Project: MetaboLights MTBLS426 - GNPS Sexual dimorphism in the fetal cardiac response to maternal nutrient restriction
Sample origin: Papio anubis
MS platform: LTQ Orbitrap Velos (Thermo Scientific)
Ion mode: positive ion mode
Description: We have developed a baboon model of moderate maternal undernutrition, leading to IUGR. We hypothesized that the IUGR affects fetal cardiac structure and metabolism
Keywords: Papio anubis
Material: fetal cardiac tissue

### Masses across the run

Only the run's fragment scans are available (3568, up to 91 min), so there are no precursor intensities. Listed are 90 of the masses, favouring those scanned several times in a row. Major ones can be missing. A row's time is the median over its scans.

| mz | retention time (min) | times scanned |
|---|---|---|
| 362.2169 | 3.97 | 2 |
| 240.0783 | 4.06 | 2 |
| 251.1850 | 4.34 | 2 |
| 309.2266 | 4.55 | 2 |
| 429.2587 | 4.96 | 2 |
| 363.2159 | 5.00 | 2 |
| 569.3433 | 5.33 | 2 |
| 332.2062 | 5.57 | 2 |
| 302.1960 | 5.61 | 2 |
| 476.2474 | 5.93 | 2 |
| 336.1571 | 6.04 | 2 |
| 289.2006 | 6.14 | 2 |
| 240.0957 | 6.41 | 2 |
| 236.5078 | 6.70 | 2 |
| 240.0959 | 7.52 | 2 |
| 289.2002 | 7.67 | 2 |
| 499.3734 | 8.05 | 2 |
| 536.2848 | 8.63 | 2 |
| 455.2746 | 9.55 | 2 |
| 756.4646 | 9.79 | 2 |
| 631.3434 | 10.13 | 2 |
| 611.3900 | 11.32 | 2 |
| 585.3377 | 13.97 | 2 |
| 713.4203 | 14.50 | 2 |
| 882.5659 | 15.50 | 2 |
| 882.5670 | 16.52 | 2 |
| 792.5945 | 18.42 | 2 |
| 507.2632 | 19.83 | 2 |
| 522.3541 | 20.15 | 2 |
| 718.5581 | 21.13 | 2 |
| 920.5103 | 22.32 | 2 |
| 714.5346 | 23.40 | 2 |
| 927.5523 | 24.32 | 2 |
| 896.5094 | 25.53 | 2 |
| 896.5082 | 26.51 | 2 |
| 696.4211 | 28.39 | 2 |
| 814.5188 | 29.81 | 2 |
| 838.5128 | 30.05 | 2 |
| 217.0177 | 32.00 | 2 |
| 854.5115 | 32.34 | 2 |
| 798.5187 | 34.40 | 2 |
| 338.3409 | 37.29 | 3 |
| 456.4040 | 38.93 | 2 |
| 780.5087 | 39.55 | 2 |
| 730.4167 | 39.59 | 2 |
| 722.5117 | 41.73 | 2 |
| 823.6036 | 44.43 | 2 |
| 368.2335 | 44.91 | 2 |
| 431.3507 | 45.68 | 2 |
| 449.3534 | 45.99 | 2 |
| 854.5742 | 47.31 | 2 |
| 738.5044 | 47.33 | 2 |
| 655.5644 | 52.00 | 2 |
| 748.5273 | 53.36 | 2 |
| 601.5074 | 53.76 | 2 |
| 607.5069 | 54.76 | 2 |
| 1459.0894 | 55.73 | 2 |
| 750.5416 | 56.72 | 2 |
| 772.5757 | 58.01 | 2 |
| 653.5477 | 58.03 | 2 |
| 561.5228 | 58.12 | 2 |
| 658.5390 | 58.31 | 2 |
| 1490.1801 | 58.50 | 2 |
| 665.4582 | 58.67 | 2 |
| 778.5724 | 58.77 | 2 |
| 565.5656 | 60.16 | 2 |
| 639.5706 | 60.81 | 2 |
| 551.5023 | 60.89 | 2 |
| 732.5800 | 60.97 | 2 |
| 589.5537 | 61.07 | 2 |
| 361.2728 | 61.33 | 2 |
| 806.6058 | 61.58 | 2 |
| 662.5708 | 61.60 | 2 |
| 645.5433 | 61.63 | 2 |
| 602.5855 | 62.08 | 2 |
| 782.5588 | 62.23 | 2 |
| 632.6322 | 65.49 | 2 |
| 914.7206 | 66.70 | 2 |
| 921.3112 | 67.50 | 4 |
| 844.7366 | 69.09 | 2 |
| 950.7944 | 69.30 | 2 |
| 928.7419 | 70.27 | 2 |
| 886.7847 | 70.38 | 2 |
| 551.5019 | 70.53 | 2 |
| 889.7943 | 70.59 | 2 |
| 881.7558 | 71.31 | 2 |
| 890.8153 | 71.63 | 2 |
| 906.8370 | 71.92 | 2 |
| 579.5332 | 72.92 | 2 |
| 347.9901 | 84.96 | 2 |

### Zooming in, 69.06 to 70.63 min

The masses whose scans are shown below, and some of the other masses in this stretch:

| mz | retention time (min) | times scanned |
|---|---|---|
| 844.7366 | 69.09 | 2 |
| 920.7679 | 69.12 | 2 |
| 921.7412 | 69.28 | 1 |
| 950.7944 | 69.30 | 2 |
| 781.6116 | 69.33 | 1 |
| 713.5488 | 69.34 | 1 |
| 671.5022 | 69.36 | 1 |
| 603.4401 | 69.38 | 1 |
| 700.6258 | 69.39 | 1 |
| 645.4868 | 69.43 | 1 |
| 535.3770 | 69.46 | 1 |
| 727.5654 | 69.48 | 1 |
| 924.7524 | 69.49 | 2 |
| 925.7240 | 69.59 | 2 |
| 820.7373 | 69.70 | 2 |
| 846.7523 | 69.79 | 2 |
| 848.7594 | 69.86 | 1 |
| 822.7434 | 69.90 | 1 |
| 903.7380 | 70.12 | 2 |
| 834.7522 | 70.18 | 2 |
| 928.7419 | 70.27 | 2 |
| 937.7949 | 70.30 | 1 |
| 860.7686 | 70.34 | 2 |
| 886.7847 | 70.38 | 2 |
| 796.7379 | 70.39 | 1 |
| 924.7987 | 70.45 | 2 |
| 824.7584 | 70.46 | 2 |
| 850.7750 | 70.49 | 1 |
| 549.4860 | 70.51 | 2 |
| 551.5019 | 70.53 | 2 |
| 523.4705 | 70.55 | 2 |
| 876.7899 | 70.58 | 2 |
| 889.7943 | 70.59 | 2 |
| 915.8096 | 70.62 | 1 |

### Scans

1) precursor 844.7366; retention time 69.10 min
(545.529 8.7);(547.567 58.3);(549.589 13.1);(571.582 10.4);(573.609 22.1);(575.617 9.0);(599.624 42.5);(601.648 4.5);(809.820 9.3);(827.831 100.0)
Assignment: Best ion formula, uncertain: C53H98NO6+.

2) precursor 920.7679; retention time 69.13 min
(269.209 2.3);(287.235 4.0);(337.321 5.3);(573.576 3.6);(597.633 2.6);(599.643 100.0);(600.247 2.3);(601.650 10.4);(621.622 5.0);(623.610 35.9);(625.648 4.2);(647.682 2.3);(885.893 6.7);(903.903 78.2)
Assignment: Best ion formula, uncertain: C59H102NO6+.

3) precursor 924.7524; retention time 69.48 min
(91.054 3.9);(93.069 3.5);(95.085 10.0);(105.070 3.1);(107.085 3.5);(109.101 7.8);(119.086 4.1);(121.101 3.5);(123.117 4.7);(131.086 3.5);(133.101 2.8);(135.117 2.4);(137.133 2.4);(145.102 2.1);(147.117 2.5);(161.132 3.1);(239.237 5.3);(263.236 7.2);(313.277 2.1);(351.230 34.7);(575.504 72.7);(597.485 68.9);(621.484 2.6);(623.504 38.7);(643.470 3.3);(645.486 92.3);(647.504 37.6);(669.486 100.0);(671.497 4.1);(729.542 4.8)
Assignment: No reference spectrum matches. Formula: undetermined. By mass alone: 109.101 C8H13+, 95.085 C7H11+.

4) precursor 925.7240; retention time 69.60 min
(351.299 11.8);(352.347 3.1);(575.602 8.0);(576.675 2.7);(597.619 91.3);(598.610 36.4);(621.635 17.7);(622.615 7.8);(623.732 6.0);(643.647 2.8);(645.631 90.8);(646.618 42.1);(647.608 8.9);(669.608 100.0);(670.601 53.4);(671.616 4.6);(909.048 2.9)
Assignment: Composition C59H98NaO6+; not identified further. Estimated probability 0.95. Class: Glycerolipids. A better scan would help confirm this.
Peak assignments:
- 597.619 C39H81O3+
- 621.635 C45H81+
- 647.608 C44H80NaO+
- 671.616 C41H83O6+

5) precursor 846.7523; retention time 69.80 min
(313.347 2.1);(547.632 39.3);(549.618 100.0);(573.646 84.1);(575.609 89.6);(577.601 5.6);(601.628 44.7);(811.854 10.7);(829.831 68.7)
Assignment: Best ion formula, uncertain: C53H100NO6+.

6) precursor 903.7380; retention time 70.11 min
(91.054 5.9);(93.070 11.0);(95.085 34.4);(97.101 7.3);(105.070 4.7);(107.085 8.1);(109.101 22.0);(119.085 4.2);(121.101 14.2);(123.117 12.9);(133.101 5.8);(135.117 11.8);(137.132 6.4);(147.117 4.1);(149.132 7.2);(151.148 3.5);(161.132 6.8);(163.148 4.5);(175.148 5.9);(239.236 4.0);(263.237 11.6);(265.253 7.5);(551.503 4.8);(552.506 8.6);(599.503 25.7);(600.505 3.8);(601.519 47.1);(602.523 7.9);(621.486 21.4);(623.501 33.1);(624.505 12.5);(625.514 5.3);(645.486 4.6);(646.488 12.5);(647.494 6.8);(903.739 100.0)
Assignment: Best ion formula, uncertain: C57H100NaO6+.
Peak assignments:
- 91.054 C7H7+
- 93.070 C7H9+
- 95.085 C7H11+
- 97.101 C7H13+
- 105.070 C8H9+
- 107.085 C8H11+
- 109.101 C8H13+
- 119.085 C9H11+
- 121.101 C9H13+
- 123.117 C9H15+
- 133.101 C10H13+
- 135.117 C10H15+
- 137.132 C10H17+
- 147.117 C11H15+
- 149.132 C11H17+
- 151.148 C11H19+
- 161.132 C12H17+
- 163.148 C12H19+
- 175.148 C13H19+
- 239.236 C16H31O+
- 263.237 C18H31O+
- 265.253 C18H33O+
- 625.514 C39H70NaO4+
- 645.486 C41H66NaO4+
- 903.739 C57H100NaO6+ precursor

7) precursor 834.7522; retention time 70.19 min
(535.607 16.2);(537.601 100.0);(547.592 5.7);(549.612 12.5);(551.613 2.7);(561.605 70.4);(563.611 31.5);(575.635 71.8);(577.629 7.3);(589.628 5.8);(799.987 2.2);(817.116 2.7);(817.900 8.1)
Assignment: Best ion formula, uncertain: C52H100NO6+.

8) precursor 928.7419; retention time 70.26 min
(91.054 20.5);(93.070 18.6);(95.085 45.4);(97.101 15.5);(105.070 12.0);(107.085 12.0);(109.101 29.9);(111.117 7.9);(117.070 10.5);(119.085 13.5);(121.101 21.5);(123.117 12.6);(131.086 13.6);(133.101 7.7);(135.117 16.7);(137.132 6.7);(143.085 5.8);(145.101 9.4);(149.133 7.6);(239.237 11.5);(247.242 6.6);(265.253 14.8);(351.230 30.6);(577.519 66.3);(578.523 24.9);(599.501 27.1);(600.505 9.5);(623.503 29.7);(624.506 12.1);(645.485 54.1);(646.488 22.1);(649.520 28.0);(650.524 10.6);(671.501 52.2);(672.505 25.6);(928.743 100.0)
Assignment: Best ion formula, uncertain: C59H100NaO6+.

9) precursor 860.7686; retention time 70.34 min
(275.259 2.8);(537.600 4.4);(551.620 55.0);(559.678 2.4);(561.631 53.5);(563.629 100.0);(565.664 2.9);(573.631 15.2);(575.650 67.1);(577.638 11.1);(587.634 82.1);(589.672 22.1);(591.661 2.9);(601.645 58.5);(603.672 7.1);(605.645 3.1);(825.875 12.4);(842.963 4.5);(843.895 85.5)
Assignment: Best ion formula, uncertain: C54H102NO6+.

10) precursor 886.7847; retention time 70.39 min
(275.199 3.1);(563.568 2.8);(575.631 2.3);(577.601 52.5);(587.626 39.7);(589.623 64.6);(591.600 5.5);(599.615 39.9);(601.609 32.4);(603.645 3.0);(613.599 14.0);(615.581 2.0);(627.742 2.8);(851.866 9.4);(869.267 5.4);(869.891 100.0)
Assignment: Composition C56H104NO6+; not identified further. A better scan would help confirm this.

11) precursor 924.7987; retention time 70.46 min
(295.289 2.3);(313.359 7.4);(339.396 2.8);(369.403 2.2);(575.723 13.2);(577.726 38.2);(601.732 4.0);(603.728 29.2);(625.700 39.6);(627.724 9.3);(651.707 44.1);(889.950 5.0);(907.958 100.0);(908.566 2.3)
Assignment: Best ion formula, uncertain: C59H106NO6+.

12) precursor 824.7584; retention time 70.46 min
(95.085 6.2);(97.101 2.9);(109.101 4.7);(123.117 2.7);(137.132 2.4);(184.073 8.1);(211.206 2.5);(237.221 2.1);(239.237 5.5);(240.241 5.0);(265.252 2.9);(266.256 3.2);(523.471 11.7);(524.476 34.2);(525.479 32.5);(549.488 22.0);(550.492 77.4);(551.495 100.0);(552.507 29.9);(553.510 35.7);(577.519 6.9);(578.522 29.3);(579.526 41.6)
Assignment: Best ion formula, uncertain: C51H100NO6+. What was isolated is the M+2 isotope of that ion.

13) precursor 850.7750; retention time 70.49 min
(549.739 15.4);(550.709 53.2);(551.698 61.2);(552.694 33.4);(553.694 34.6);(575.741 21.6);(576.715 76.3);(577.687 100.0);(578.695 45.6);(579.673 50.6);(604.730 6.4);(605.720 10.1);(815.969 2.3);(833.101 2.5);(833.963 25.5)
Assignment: Best ion formula, uncertain: C53H102NO6+. What was isolated is the M+2 isotope of that ion.

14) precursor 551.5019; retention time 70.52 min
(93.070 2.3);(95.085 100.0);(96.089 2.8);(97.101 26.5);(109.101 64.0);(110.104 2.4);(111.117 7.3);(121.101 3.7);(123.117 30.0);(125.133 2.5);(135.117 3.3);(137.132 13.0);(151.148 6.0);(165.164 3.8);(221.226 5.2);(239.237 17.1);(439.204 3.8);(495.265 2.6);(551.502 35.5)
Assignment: Composition C35H67O4+; not identified further. Estimated probability 1.00. Class: Glycerolipids.
Peak assignments:
- 95.085 C7H11+
- 97.101 C7H13+
- 109.101 C8H13+
- 111.117 C8H15+
- 123.117 C9H15+
- 137.132 C10H17+
- 151.148 C11H19+
- 221.226 C16H29+
- 239.237 C16H31O+
- 551.502 C35H67O4+ precursor

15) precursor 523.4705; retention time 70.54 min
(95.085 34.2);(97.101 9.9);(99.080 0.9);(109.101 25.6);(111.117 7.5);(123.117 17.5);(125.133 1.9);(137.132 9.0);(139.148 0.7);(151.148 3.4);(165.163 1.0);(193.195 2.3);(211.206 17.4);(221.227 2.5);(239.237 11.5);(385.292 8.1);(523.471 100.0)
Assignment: Best ion formula, uncertain: C33H63O4+.
Peak assignments:
- 95.085 C7H11+
- 97.101 C7H13+
- 109.101 C8H13+
- 111.117 C8H15+
- 123.117 C9H15+
- 125.133 C9H17+
- 137.132 C10H17+
- 151.148 C11H19+
- 193.195 C14H25+
- 211.206 C14H27O+
- 221.227 C16H29+
- 239.237 C16H31O+
- 523.471 C33H63O4+ precursor

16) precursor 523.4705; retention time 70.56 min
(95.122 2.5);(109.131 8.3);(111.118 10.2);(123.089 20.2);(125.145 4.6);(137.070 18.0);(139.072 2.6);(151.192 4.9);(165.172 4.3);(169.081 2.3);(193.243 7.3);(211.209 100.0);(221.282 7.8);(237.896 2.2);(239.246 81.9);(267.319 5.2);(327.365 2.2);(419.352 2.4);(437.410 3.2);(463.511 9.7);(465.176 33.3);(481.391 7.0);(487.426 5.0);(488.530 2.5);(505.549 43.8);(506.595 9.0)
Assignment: Composition C33H63O4+; not identified further. A better scan would help confirm this. Some main peaks are unassigned, so the spectrum may be mixed.

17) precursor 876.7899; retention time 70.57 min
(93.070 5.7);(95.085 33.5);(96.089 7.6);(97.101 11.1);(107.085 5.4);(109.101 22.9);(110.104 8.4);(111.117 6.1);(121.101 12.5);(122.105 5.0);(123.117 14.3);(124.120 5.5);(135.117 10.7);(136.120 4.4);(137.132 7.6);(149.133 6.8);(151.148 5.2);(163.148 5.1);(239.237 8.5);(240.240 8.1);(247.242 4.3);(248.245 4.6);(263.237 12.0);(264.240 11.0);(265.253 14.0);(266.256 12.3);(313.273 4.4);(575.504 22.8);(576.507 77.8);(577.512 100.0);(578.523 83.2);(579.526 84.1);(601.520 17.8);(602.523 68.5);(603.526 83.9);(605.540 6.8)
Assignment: Best ion formula, uncertain: C55H104NO6+. What was isolated is the M+2 isotope of that ion.

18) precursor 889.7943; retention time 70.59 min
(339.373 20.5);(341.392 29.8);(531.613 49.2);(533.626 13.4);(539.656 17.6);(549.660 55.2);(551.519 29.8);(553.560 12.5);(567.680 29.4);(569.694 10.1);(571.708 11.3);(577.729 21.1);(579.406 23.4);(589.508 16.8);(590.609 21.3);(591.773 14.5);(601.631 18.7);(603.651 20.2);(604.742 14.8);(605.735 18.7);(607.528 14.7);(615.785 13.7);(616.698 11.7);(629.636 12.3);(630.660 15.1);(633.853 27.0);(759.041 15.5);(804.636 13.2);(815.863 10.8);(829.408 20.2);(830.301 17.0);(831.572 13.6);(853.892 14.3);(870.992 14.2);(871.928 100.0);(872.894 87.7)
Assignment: Best ion formula, uncertain: C55H105N2O6+. This ion alone may not settle the call.

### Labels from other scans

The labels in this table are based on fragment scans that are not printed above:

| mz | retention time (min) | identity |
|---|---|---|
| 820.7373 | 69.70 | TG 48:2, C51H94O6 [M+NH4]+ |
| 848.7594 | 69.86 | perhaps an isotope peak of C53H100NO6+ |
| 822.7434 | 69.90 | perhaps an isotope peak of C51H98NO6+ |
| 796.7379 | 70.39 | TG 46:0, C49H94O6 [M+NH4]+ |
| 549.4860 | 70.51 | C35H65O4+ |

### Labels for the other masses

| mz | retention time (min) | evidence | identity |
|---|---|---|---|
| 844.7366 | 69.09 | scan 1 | tentatively C53H98NO6+ |
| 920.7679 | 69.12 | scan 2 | tentatively C59H102NO6+ |
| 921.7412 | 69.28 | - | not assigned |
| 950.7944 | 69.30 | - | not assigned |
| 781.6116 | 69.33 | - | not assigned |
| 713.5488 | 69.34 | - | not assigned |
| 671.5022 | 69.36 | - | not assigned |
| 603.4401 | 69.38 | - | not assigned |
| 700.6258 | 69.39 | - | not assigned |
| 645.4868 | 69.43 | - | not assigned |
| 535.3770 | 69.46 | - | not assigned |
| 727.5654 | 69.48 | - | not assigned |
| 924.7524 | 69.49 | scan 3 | not assigned |
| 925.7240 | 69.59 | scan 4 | probably C59H98NaO6+ |
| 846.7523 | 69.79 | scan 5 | tentatively C53H100NO6+ |
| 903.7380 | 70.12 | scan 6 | tentatively C57H100NaO6+ |
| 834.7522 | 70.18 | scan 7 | tentatively C52H100NO6+ |
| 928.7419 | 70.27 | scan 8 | perhaps an isotope peak of C59H100NaO6+ |
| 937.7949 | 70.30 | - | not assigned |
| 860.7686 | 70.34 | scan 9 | tentatively C54H102NO6+ |
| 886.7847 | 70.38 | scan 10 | probably C56H104NO6+ |
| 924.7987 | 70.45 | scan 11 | tentatively C59H106NO6+ |
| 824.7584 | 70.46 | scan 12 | perhaps an isotope peak of C51H100NO6+ |
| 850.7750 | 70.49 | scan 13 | perhaps an isotope peak of C53H102NO6+ |
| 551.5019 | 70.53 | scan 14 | C35H67O4+ |
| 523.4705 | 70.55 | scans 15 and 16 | tentatively C33H63O4+ |
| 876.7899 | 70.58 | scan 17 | perhaps an isotope peak of C55H104NO6+ |
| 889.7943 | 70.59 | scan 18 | tentatively C55H105N2O6+ |
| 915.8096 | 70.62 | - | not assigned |